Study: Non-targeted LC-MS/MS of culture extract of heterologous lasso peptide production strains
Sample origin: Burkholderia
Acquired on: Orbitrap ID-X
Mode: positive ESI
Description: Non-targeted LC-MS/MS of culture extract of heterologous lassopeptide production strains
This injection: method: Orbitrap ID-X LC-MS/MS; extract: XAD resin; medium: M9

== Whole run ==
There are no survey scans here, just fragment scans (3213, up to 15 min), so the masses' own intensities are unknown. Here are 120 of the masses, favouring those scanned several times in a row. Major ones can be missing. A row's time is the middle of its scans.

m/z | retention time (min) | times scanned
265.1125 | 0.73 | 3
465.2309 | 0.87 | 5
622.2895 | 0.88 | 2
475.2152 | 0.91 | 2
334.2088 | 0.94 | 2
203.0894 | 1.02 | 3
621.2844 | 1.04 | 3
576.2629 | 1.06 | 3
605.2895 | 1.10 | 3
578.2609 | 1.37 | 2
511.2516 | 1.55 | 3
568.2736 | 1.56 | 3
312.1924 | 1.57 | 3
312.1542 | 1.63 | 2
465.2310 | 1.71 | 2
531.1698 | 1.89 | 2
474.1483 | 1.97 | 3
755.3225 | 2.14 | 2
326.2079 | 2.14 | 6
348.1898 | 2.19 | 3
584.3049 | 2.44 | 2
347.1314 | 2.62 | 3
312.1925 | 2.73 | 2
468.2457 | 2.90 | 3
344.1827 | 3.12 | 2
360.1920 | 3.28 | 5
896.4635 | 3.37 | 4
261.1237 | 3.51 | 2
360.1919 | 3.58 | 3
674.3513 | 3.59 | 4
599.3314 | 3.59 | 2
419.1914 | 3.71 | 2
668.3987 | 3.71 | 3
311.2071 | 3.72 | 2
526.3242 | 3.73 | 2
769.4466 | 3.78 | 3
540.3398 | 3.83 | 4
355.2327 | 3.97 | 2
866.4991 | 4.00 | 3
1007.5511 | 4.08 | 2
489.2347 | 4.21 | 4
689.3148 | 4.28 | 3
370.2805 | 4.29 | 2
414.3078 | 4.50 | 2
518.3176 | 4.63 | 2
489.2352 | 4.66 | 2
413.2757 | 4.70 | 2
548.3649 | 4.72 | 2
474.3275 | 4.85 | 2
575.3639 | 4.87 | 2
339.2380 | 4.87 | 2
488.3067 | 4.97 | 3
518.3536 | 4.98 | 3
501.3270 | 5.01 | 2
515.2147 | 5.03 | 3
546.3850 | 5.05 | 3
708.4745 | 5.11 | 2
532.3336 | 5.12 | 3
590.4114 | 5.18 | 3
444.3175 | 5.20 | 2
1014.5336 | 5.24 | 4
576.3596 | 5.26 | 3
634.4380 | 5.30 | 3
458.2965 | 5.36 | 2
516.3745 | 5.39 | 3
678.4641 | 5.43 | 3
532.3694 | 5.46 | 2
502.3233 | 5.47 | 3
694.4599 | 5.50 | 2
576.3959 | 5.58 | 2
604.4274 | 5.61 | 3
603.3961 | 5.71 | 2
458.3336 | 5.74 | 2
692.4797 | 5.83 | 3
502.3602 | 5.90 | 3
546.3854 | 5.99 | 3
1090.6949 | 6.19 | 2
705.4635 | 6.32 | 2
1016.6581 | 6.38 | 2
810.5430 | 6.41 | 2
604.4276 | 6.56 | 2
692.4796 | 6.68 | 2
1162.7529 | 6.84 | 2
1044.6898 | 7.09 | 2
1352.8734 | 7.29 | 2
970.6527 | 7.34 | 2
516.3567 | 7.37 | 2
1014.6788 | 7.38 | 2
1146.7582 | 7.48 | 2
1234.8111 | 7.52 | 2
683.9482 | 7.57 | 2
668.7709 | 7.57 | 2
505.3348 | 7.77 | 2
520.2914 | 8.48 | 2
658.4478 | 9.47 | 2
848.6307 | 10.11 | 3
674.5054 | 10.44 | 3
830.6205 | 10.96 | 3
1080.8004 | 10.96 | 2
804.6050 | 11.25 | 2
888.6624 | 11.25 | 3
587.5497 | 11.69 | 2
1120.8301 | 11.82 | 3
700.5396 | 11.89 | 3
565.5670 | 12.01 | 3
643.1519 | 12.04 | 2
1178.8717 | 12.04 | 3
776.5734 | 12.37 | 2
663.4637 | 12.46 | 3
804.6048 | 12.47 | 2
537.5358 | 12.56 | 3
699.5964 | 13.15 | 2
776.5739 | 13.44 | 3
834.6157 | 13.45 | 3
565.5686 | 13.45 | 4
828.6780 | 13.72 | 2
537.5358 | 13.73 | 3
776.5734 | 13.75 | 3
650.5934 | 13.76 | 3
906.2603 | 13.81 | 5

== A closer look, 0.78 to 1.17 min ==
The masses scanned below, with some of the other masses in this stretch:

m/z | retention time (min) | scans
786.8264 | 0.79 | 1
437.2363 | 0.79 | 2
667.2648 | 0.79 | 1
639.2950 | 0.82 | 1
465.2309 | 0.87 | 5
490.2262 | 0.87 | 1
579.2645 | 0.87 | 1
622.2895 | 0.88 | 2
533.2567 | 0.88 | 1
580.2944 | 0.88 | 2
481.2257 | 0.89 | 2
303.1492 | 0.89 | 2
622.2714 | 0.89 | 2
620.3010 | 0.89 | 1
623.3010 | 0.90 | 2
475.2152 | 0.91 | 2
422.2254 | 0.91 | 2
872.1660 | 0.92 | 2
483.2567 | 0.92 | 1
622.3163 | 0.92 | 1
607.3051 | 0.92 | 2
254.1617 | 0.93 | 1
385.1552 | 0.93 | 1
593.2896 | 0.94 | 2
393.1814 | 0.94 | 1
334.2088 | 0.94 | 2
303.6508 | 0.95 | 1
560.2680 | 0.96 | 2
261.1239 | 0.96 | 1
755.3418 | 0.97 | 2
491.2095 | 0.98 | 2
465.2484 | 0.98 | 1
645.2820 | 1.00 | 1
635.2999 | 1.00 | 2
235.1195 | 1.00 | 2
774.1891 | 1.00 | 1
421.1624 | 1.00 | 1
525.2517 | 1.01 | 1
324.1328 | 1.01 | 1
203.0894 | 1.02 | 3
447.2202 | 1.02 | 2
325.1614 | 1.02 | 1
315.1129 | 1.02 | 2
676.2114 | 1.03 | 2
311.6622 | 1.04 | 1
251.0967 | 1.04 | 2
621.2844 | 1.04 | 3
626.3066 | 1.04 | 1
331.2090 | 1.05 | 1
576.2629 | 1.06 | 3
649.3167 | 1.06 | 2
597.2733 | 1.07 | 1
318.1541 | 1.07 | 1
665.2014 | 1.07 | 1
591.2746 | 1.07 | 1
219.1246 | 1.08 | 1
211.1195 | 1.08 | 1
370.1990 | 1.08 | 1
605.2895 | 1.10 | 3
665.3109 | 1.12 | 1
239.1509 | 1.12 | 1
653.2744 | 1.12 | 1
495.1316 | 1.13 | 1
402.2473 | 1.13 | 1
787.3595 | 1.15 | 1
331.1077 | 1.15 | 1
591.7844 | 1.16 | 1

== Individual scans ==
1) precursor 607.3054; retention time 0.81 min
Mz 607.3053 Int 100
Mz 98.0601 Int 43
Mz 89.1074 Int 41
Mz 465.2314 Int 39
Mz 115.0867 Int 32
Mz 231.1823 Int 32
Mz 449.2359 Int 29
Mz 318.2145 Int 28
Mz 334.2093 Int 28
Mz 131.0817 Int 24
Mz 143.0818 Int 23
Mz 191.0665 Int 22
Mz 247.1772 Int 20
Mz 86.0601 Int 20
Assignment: Likely formula C23H42N8O11 ([M+H]+, ion C23H43N8O11+). (p = 0.97).
Annotated peaks: 86.0601: C4H8NO+ | 89.1074: C4H13N2+ | 98.0601: C5H8NO+ | 115.0867: C5H11N2O+ | 131.0817: C5H11N2O2+ | 143.0818: C6H11N2O2+ | 191.0665: C6H11N2O5+ | 231.1823: C10H23N4O2+ | 247.1772: C10H23N4O3+ | 318.2145: C13H28N5O4+ | 334.2093: C13H28N5O5+ | 449.2359: C17H33N6O8+ | 465.2314: C17H33N6O9+ | 607.3053: C23H43N8O11+ precursor
Ranked candidates for C23H42N8O11 [M+H]+: 13% NCCCCNC(=O)C(CCCN(O)C=O)NC(=O)C(CO)NC(=O)C(NC(=O)C(CCCN)NC=O)C(O)C(=O)O (in silico) | 87% other

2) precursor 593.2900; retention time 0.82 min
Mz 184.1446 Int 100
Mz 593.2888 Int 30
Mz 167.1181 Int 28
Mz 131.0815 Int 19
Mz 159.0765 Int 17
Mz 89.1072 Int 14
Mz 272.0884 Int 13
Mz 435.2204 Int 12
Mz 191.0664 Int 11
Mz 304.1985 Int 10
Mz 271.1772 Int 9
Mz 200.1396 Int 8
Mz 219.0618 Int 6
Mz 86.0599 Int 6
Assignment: Ion formula probably C22H41N8O11+. (p = 0.76).
Annotated peaks: 86.0599: C4H8NO+ | 89.1072: C4H13N2+ | 131.0815: C5H11N2O2+ | 159.0765: C6H11N2O3+ | 167.1181: C9H15N2O+ | 184.1446: C9H18N3O+ | 191.0664: C6H11N2O5+ | 200.1396: C9H18N3O2+ | 271.1772: C12H23N4O3+ | 304.1985: C12H26N5O4+ | 435.2204: C16H31N6O8+ | 593.2888: C22H41N8O11+ precursor

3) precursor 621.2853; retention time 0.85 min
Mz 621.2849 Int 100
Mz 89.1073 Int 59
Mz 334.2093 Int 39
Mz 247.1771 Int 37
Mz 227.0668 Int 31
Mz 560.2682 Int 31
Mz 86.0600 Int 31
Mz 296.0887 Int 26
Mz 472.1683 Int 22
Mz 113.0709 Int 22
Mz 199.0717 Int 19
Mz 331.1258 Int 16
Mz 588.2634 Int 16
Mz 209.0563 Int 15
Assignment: Likely formula C23H40N8O12 ([M+H]+, ion C23H41N8O12+). (p = 0.95).
Annotated peaks: 86.0600: C4H8NO+ | 89.1073: C4H13N2+ | 113.0709: C5H9N2O+ | 199.0717: C8H11N2O4+ | 247.1771: C10H23N4O3+ | 334.2093: C13H28N5O5+ | 472.1683: C18H26N5O10+ | 560.2682: C22H38N7O10+ (CH3NO2 lost) | 621.2849: C23H41N8O12+ precursor

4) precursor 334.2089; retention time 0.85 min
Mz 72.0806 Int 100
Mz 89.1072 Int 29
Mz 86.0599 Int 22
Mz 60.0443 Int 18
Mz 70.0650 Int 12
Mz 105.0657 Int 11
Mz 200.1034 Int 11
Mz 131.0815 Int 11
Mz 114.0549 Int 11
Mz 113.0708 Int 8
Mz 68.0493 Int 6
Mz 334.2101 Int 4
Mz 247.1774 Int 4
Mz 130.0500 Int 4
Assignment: Fragments with one fitting formula: 131.0815 C5H11N2O2+, 114.0549 C5H8NO2+, 113.0708 C5H9N2O+, 105.0657 C3H9N2O2+, 89.1072 C4H13N2+, 86.0599 C4H8NO+, 72.0806 C4H10N+, 70.0650 C4H8N+, 68.0493 C4H6N+, 60.0443 C2H6NO+.

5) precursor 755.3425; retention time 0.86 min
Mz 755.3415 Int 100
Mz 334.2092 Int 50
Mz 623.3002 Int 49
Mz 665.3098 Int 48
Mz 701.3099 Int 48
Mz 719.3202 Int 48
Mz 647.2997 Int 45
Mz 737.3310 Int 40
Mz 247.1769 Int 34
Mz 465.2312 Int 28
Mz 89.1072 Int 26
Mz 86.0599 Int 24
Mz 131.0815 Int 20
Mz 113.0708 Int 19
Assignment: Candidate ion formulas, none certain: C28H51N8O16+, score 0.61. Top candidate: [M+H]+ of C28H50N8O16. Under C28H51N8O16+: assigned ions: 737.3310 C28H49N8O15+, 719.3202 C28H47N8O14+, 701.3099 C28H45N8O13+, 665.3098 C25H45N8O13+, 465.2312 C17H33N6O9+, 334.2092 C13H28N5O5+, 247.1769 C10H23N4O3+, 131.0815 C5H11N2O2+, 113.0708 C5H9N2O+, 89.1072 C4H13N2+, 86.0599 C4H8NO+. Losses from the precursor: H2O to 737.3310, 2 H2O to 719.3202, 3 H2O to 701.3099, C5H8O4 to 623.3002.

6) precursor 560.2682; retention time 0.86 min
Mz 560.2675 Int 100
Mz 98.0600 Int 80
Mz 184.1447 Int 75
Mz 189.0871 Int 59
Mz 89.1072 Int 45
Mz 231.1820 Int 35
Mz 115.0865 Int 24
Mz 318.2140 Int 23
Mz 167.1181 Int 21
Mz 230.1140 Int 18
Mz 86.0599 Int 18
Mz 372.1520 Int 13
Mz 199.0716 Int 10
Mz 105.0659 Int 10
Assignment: Ion formula probably C22H38N7O10+. This scan alone may not settle the call. (p = 0.77).
Annotated peaks: 86.0599: C4H8NO+ | 89.1072: C4H13N2+ | 98.0600: C5H8NO+ | 105.0659: C3H9N2O2+ | 115.0865: C5H11N2O+ | 167.1181: C9H15N2O+ | 184.1447: C9H18N3O+ | 189.0871: C7H13N2O4+ | 199.0716: C8H11N2O4+ | 231.1820: C10H23N4O2+ | 318.2140: C13H28N5O4+ | 372.1520: C14H22N5O7+ | 560.2675: C22H38N7O10+ precursor

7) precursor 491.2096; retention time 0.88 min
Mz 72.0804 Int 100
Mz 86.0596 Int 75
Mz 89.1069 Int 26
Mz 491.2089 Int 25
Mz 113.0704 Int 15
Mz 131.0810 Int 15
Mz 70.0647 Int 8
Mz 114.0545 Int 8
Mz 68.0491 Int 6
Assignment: Fragments with one fitting formula: 131.0810 C5H11N2O2+, 114.0545 C5H8NO2+, 113.0704 C5H9N2O+, 89.1069 C4H13N2+, 86.0596 C4H8NO+, 72.0804 C4H10N+, 70.0647 C4H8N+, 68.0491 C4H6N+.

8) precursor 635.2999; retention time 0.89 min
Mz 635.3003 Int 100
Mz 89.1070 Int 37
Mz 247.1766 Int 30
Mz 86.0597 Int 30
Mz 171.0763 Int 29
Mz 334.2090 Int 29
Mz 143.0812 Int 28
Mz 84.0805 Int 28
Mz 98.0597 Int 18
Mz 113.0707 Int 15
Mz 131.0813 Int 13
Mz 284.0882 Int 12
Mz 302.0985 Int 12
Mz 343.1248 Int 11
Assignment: Likely formula C24H42N8O12 ([M+H]+, ion C24H43N8O12+). (p = 0.92).
Annotated peaks: 84.0805: C5H10N+ | 86.0597: C4H8NO+ | 89.1070: C4H13N2+ | 98.0597: C5H8NO+ | 113.0707: C5H9N2O+ | 131.0813: C5H11N2O2+ | 143.0812: C6H11N2O2+ | 171.0763: C7H11N2O3+ | 247.1766: C10H23N4O3+ | 302.0985: C11H16N3O7+ | 334.2090: C13H28N5O5+ | 343.1248: C13H19N4O7+ | 635.3003: C24H43N8O12+ precursor
Ranked candidates for C24H42N8O12 [M+H]+: 16% NCCCCNC(=O)C(CCCN(O)C=O)NC(=O)C(CO)NC(=O)C(NC(=O)C(CCCNC=O)NC=O)C(O)C(=O)O (in silico) | 84% other

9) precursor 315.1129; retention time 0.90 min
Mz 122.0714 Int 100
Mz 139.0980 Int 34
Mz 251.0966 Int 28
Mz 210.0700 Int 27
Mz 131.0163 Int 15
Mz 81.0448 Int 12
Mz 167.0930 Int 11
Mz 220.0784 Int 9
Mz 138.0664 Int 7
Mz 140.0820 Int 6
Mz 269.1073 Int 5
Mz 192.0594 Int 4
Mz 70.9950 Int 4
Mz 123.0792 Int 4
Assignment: Ion formula probably C12H19N4O4S+. (p = 0.64).
Annotated peaks: 70.9950: C3H3S+ | 81.0448: C4H5N2+ | 122.0714: C6H8N3+ | 131.0163: C5H7O2S+ | 138.0664: C6H8N3O+ | 139.0980: C6H11N4+ | 140.0820: C6H10N3O+ | 167.0930: C7H11N4O+ | 192.0594: C9H10N3S+ | 210.0700: C9H12N3OS+ | 251.0966: C11H15N4OS+ (CH2O2 + H2O lost) | 269.1073: C11H17N4O2S+ (CH2O2 lost)
Ranked candidates for C12H18N4O4S [M+H]+: 12% CC(=C(CCO)S(=O)O)N(C=O)Cc1cnc(C)nc1N | 88% other

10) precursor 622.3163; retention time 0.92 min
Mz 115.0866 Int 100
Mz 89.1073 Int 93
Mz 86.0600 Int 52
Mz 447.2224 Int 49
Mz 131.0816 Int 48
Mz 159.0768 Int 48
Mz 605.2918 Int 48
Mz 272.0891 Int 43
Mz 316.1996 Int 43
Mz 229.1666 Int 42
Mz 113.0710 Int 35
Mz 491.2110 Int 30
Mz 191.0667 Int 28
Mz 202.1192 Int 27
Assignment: Candidate ion formulas, none certain: C31H48N3O8S+, score 0.52; C23H44N9O11+, score 0.38. Under C31H48N3O8S+: fragment formulas: 491.2110 C26H35O7S+, 202.1192 C8H16N3O3+, 191.0667 C6H11N2O5+, 159.0768 C6H11N2O3+, 131.0816 C5H11N2O2+, 115.0866 C5H11N2O+, 113.0710 C5H9N2O+, 89.1073 C4H13N2+, 86.0600 C4H8NO+.

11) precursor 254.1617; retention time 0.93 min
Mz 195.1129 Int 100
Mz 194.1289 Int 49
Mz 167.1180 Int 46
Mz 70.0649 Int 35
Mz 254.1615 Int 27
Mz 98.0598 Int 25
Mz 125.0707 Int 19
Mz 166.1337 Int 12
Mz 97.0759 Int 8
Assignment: Ion formula C11H20N5O2+; adduct and structure open. (p = 1.00).
Annotated peaks: 70.0649: C4H8N+ | 97.0759: C5H9N2+ | 98.0598: C5H8NO+ | 125.0707: C6H9N2O+ | 166.1337: C9H16N3+ (C2H4N2O2 lost) | 167.1180: C9H15N2O+ (C2H5N3O lost) | 194.1289: C10H16N3O+ (CH4N2O lost) | 195.1129: C10H15N2O2+ (CH5N3 lost) | 254.1615: C11H20N5O2+ precursor

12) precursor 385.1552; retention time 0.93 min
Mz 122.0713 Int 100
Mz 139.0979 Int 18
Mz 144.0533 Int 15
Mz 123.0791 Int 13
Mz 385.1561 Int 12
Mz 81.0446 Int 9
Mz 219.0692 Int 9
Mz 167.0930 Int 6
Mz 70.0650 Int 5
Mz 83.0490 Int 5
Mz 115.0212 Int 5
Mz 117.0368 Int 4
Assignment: Candidate ion formulas, none certain: C16H25N4O5S+, score 0.29. Fragments with one fitting formula: 167.0930 C7H11N4O+, 139.0979 C6H11N4+, 122.0713 C6H8N3+, 81.0446 C4H5N2+, 70.0650 C4H8N+.

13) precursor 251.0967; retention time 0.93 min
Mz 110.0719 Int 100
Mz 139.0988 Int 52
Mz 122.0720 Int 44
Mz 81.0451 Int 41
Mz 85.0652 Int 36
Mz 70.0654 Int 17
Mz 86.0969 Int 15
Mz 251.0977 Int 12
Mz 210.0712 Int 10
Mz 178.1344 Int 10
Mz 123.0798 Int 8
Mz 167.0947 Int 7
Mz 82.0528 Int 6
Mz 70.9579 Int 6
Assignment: Ion formula probably C11H15N4OS+. (p = 0.70).
Annotated peaks: 70.0654: C4H8N+ | 81.0451: C4H5N2+ | 85.0652: C5H9O+ | 86.0969: C5H12N+ | 110.0719: C5H8N3+ | 122.0720: C6H8N3+ | 123.0798: C8H11O+ | 251.0977: C11H15N4OS+ precursor
Ranked candidates for C11H15N4OS [M]+: 9% Cc1ncc(C[n+]2csc(CO)c2C)c(N)n1 (in silico) | 4% Cc1ncc(C[n+]2csc(CCO)c2)c(N)n1 | 3% Cc1ncc(-[n+]2csc(CCO)c2C)c(N)n1 | 84% other

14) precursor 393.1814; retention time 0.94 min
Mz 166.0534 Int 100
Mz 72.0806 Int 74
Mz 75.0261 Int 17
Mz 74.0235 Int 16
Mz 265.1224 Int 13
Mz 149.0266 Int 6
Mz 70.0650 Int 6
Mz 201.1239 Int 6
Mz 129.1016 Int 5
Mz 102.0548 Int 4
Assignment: Ion formula probably C15H29N4O6S+. (p = 0.85).
Annotated peaks: 70.0650: C4H8N+ | 72.0806: C4H10N+ | 74.0235: C2H4NO2+ | 75.0261: C3H7S+ | 102.0548: C4H8NO2+ | 129.1016: C6H13N2O+ | 149.0266: C5H9O3S+ | 166.0534: C5H12NO3S+ | 201.1239: C9H17N2O3+ | 265.1224: C10H21N2O4S+

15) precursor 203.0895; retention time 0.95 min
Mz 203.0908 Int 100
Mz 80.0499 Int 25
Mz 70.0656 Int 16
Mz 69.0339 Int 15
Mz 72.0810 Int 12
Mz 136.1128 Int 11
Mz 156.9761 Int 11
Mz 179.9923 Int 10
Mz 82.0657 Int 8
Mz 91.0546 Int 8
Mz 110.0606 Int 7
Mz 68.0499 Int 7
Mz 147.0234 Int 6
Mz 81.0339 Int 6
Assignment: Fragments with one fitting formula: 91.0546 C7H7+, 80.0499 C5H6N+, 72.0810 C4H10N+, 70.0656 C4H8N+, 68.0499 C4H6N+.

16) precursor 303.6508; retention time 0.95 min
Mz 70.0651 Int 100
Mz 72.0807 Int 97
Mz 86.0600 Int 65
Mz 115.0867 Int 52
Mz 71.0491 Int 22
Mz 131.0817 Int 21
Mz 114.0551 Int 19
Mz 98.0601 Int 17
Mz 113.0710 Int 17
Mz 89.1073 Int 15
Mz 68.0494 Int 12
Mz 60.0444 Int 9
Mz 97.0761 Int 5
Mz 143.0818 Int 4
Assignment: Fragments with one fitting formula: 98.0601 C5H8NO+, 89.1073 C4H13N2+, 86.0600 C4H8NO+, 72.0807 C4H10N+, 71.0491 C4H7O+, 70.0651 C4H8N+, 68.0494 C4H6N+, 60.0444 C2H6NO+.

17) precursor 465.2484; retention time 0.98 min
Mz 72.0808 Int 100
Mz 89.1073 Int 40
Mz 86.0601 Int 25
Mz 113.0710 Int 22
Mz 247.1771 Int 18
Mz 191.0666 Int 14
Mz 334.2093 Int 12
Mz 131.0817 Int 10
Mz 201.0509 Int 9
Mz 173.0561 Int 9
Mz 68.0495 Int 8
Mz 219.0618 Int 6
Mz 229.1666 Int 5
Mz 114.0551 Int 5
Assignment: Ion formula probably C21H33N6O6+. Another ion of the same compound would help confirm this. (p = 0.69).
Annotated peaks: 68.0495: C4H6N+ | 72.0808: C4H10N+ | 86.0601: C4H8NO+ | 89.1073: C4H13N2+ | 113.0710: C5H9N2O+ | 114.0551: C5H8NO2+ | 131.0817: C5H11N2O2+ | 191.0666: C6H11N2O5+ | 201.0509: C7H9N2O5+ | 229.1666: C10H21N4O2+ | 247.1771: C10H23N4O3+ | 334.2093: C13H28N5O5+

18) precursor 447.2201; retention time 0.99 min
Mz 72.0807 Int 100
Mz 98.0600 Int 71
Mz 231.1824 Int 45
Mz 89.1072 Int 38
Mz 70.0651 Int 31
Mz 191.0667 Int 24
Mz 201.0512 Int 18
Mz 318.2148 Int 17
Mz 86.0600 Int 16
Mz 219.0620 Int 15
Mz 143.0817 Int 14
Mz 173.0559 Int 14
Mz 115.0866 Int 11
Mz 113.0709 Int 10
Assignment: Candidate ion formulas, none certain: C17H31N6O8+, score 0.08. Fragments with one fitting formula: 173.0559 C6H9N2O4+, 143.0817 C6H11N2O2+, 115.0866 C5H11N2O+, 113.0709 C5H9N2O+, 98.0600 C5H8NO+, 89.1072 C4H13N2+, 86.0600 C4H8NO+, 72.0807 C4H10N+, 70.0651 C4H8N+.

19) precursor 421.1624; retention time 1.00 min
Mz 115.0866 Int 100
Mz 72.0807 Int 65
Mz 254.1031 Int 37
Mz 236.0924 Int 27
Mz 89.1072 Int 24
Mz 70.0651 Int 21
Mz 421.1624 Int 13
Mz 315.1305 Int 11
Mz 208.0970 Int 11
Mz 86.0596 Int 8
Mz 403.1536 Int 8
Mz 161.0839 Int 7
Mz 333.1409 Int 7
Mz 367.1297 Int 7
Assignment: Candidate ion formulas, none certain: C20H25N2O8+, score 0.26. Fragments with one fitting formula: 115.0866 C5H11N2O+, 89.1072 C4H13N2+, 86.0596 C4H8NO+, 72.0807 C4H10N+, 70.0651 C4H8N+.

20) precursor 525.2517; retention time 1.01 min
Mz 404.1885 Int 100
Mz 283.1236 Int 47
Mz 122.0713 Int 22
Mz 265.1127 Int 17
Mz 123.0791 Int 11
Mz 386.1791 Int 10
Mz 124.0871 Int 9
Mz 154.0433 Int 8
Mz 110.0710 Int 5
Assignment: Fragments with one fitting formula: 124.0871 C6H10N3+, 122.0713 C6H8N3+.

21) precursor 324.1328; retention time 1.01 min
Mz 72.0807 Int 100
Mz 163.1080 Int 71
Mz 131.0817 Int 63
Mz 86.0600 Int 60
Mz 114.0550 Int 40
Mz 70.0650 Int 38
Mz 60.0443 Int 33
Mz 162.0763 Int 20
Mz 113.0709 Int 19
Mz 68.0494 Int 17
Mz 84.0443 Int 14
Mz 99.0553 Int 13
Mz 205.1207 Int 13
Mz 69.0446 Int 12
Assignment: Candidate ion formulas, none certain: C12H23ClN3O5+, score 0.11. Fragments with one fitting formula: 163.1080 C6H15N2O3+, 162.0763 C6H12NO4+, 131.0817 C5H11N2O2+, 114.0550 C5H8NO2+, 113.0709 C5H9N2O+, 99.0553 C4H7N2O+, 86.0600 C4H8NO+, 84.0443 C4H6NO+, 72.0807 C4H10N+, 70.0650 C4H8N+, 69.0446 C3H5N2+, 68.0494 C4H6N+, 60.0443 C2H6NO+.

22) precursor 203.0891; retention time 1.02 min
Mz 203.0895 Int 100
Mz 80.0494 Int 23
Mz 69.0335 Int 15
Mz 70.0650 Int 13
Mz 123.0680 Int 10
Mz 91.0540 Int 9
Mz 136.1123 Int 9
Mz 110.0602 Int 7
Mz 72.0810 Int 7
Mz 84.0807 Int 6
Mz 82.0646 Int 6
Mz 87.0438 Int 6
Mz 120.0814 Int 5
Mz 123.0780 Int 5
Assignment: Fragments with one fitting formula: 110.0602 C6H8NO+, 91.0540 C7H7+, 84.0807 C5H10N+, 80.0494 C5H6N+, 72.0810 C4H10N+, 70.0650 C4H8N+.

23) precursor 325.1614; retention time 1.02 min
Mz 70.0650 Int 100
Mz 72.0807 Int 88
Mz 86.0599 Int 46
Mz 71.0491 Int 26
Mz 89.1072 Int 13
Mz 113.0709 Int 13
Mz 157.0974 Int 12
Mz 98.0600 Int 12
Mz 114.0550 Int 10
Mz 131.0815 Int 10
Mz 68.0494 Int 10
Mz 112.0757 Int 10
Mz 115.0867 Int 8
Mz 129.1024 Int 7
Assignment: Ion formula probably C12H25N2O8+. This spectrum alone may not be enough to confirm it. (p = 0.62).
Annotated peaks: 68.0494: C4H6N+ | 70.0650: C4H8N+ | 71.0491: C4H7O+ | 72.0807: C4H10N+ | 86.0599: C4H8NO+ | 89.1072: C4H13N2+ | 98.0600: C5H8NO+ | 112.0757: C6H10NO+ | 113.0709: C5H9N2O+ | 114.0550: C5H8NO2+ | 115.0867: C5H11N2O+ | 129.1024: C6H13N2O+ | 131.0815: C5H11N2O2+ | 157.0974: C7H13N2O2+
Ranked candidates for C12H24N2O8 [M+H]+: 24% 5-(beta-galactosyloxy)-lysine, NCC(CCC(N)C(=O)O)OC1OC(CO)C(O)C(O)C1O | 76% other

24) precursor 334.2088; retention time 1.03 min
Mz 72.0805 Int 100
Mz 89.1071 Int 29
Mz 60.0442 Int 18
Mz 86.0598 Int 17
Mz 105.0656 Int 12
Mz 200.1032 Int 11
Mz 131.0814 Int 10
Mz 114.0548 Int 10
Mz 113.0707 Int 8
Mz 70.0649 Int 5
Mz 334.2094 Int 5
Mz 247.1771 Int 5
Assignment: Fragments with one fitting formula: 131.0814 C5H11N2O2+, 114.0548 C5H8NO2+, 113.0707 C5H9N2O+, 105.0656 C3H9N2O2+, 89.1071 C4H13N2+, 86.0598 C4H8NO+, 72.0805 C4H10N+, 70.0649 C4H8N+, 60.0442 C2H6NO+.

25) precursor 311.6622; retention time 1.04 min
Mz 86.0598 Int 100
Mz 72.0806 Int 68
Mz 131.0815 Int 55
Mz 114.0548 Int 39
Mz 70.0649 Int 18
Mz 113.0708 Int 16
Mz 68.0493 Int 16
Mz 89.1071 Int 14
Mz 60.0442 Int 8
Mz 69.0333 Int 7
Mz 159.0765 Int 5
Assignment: Fragments with one fitting formula: 89.1071 C4H13N2+, 86.0598 C4H8NO+, 72.0806 C4H10N+, 70.0649 C4H8N+, 69.0333 C4H5O+, 68.0493 C4H6N+, 60.0442 C2H6NO+.

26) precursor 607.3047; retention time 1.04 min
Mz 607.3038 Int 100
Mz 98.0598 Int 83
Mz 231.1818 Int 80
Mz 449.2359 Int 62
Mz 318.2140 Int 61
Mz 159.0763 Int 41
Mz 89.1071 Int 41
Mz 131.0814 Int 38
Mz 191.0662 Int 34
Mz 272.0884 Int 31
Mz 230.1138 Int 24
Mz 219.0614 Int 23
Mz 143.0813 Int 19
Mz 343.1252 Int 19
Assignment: Fragments with one fitting formula: 159.0763 C6H11N2O3+, 143.0813 C6H11N2O2+, 131.0814 C5H11N2O2+, 98.0598 C5H8NO+, 89.1071 C4H13N2+.

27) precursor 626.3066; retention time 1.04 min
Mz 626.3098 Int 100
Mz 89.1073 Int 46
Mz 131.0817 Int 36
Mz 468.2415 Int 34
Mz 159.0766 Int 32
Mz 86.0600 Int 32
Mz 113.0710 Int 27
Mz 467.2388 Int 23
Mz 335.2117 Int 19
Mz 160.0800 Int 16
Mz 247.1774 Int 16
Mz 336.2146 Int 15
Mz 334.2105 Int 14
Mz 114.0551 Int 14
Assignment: Fragments with one fitting formula: 159.0766 C6H11N2O3+, 131.0817 C5H11N2O2+, 114.0551 C5H8NO2+, 113.0710 C5H9N2O+, 89.1073 C4H13N2+, 86.0600 C4H8NO+.

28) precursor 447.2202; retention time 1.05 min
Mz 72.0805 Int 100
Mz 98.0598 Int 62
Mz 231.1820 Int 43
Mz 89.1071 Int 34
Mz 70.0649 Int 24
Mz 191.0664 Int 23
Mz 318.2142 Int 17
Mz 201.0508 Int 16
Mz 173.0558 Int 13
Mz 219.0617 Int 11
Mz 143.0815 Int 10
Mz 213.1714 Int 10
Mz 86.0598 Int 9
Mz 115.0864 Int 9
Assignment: Candidate ion formulas, none certain: C17H31N6O8+, score 0.26. Fragments with one fitting formula: 173.0558 C6H9N2O4+, 143.0815 C6H11N2O2+, 115.0864 C5H11N2O+, 98.0598 C5H8NO+, 89.1071 C4H13N2+, 86.0598 C4H8NO+, 72.0805 C4H10N+, 70.0649 C4H8N+.

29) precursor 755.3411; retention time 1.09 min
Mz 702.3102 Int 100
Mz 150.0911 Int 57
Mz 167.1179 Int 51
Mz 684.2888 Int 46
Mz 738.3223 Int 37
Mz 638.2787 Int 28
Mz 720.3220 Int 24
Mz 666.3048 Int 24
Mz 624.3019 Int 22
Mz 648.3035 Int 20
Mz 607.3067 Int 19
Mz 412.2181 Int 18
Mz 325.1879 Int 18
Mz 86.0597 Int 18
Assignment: Fragments with one fitting formula: 167.1179 C9H15N2O+, 150.0911 C9H12NO+, 86.0597 C4H8NO+.

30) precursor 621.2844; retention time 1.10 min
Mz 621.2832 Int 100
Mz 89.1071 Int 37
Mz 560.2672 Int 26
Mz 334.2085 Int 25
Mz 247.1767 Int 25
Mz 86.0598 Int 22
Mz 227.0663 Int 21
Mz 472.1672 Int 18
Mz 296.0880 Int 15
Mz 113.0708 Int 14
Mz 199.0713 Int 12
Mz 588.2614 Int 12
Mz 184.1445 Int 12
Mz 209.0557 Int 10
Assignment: Likely formula C23H40N8O12 ([M+H]+, ion C23H41N8O12+). (p = 0.95).
Annotated peaks: 86.0598: C4H8NO+ | 89.1071: C4H13N2+ | 113.0708: C5H9N2O+ | 184.1445: C9H18N3O+ | 199.0713: C8H11N2O4+ | 209.0557: C9H9N2O4+ | 227.0663: C9H11N2O5+ | 247.1767: C10H23N4O3+ | 296.0880: C12H14N3O6+ | 334.2085: C13H28N5O5+ | 472.1672: C18H26N5O10+ | 560.2672: C22H38N7O10+ (CH3NO2 lost) | 621.2832: C23H41N8O12+ precursor

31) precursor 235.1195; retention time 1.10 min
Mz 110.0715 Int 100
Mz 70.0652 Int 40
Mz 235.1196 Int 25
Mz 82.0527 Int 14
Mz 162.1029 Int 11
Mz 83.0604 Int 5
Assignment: [M+H]+ of Cyclo(his-pro) (C11H14N4O2); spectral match. O=C1NC(Cc2cnc[nH]2)C(=O)N2CCCC12.
Annotated peaks: 70.0652: C4H8N+ | 83.0604: C4H7N2+ | 110.0715: C5H8N3+ | 162.1029: C9H12N3+ (C2H3NO2 lost) | 235.1196: C11H15N4O2+ precursor

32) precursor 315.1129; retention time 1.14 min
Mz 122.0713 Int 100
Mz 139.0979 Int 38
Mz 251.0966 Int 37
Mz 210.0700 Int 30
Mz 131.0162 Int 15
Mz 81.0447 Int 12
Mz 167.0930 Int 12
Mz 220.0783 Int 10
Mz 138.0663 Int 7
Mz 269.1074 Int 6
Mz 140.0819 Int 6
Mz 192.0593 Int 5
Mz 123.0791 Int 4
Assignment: Ion formula probably C12H19N4O4S+. (p = 0.64).
Annotated peaks: 81.0447: C4H5N2+ | 122.0713: C6H8N3+ | 131.0162: C5H7O2S+ | 138.0663: C6H8N3O+ | 139.0979: C6H11N4+ | 140.0819: C6H10N3O+ | 167.0930: C7H11N4O+ | 192.0593: C9H10N3S+ | 210.0700: C9H12N3OS+ | 220.0783: C10H12N4S+• | 251.0966: C11H15N4OS+ (CH2O2 + H2O lost) | 269.1074: C11H17N4O2S+ (CH2O2 lost)
Ranked candidates for C12H18N4O4S [M+H]+: 12% CC(=C(CCO)S(=O)O)N(C=O)Cc1cnc(C)nc1N | 88% other

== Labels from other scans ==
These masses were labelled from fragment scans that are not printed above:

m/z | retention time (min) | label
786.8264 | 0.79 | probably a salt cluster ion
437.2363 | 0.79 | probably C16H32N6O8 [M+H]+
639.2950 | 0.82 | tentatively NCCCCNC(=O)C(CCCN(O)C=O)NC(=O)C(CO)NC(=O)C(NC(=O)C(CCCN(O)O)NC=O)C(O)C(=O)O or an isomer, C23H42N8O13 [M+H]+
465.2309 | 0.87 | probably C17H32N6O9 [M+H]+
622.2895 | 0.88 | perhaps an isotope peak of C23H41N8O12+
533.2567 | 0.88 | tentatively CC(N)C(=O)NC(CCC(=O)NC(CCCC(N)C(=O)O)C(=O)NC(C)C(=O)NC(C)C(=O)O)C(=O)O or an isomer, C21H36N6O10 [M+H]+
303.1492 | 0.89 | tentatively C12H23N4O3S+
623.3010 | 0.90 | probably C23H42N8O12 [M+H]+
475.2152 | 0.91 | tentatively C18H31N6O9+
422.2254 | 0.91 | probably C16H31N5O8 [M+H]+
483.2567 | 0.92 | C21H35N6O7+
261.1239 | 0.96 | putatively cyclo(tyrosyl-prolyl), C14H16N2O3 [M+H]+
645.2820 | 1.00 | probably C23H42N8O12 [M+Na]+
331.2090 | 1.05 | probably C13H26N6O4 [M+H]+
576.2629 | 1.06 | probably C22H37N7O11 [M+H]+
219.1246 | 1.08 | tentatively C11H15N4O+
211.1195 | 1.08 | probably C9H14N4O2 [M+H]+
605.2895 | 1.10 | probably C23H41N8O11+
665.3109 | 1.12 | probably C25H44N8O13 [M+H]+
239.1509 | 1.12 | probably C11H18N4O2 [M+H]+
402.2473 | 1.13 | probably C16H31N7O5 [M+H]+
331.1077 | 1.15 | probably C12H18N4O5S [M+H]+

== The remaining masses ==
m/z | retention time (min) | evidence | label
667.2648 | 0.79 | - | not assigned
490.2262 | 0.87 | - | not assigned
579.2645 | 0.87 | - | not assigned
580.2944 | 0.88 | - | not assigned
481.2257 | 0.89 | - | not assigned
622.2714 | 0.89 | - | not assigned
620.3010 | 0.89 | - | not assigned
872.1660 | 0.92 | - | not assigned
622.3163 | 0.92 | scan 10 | not assigned
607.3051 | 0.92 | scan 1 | probably C23H42N8O11 [M+H]+
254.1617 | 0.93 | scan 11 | C11H20N5O2+
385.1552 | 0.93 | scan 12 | not assigned
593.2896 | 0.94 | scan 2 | tentatively C22H41N8O11+
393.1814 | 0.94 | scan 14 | tentatively C15H29N4O6S+
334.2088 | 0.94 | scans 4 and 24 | not assigned
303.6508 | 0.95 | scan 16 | not assigned
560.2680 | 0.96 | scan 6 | tentatively C22H38N7O10+
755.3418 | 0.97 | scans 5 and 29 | not assigned
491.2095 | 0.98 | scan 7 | not assigned
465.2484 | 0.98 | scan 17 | tentatively C21H33N6O6+
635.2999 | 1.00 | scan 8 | probably C24H42N8O12 [M+H]+
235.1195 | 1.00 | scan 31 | putatively Cyclo(his-pro), C11H14N4O2 [M+H]+
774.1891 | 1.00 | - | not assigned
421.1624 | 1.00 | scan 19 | not assigned
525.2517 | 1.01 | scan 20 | not assigned
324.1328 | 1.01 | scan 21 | not assigned
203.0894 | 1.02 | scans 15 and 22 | not assigned
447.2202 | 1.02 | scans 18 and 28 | not assigned
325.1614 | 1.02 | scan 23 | tentatively C12H25N2O8+
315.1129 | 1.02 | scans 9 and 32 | tentatively C12H19N4O4S+
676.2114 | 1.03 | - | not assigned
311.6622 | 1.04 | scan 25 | not assigned
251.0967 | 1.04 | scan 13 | tentatively C11H15N4OS+
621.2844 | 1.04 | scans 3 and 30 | probably C23H40N8O12 [M+H]+
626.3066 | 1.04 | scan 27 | not assigned
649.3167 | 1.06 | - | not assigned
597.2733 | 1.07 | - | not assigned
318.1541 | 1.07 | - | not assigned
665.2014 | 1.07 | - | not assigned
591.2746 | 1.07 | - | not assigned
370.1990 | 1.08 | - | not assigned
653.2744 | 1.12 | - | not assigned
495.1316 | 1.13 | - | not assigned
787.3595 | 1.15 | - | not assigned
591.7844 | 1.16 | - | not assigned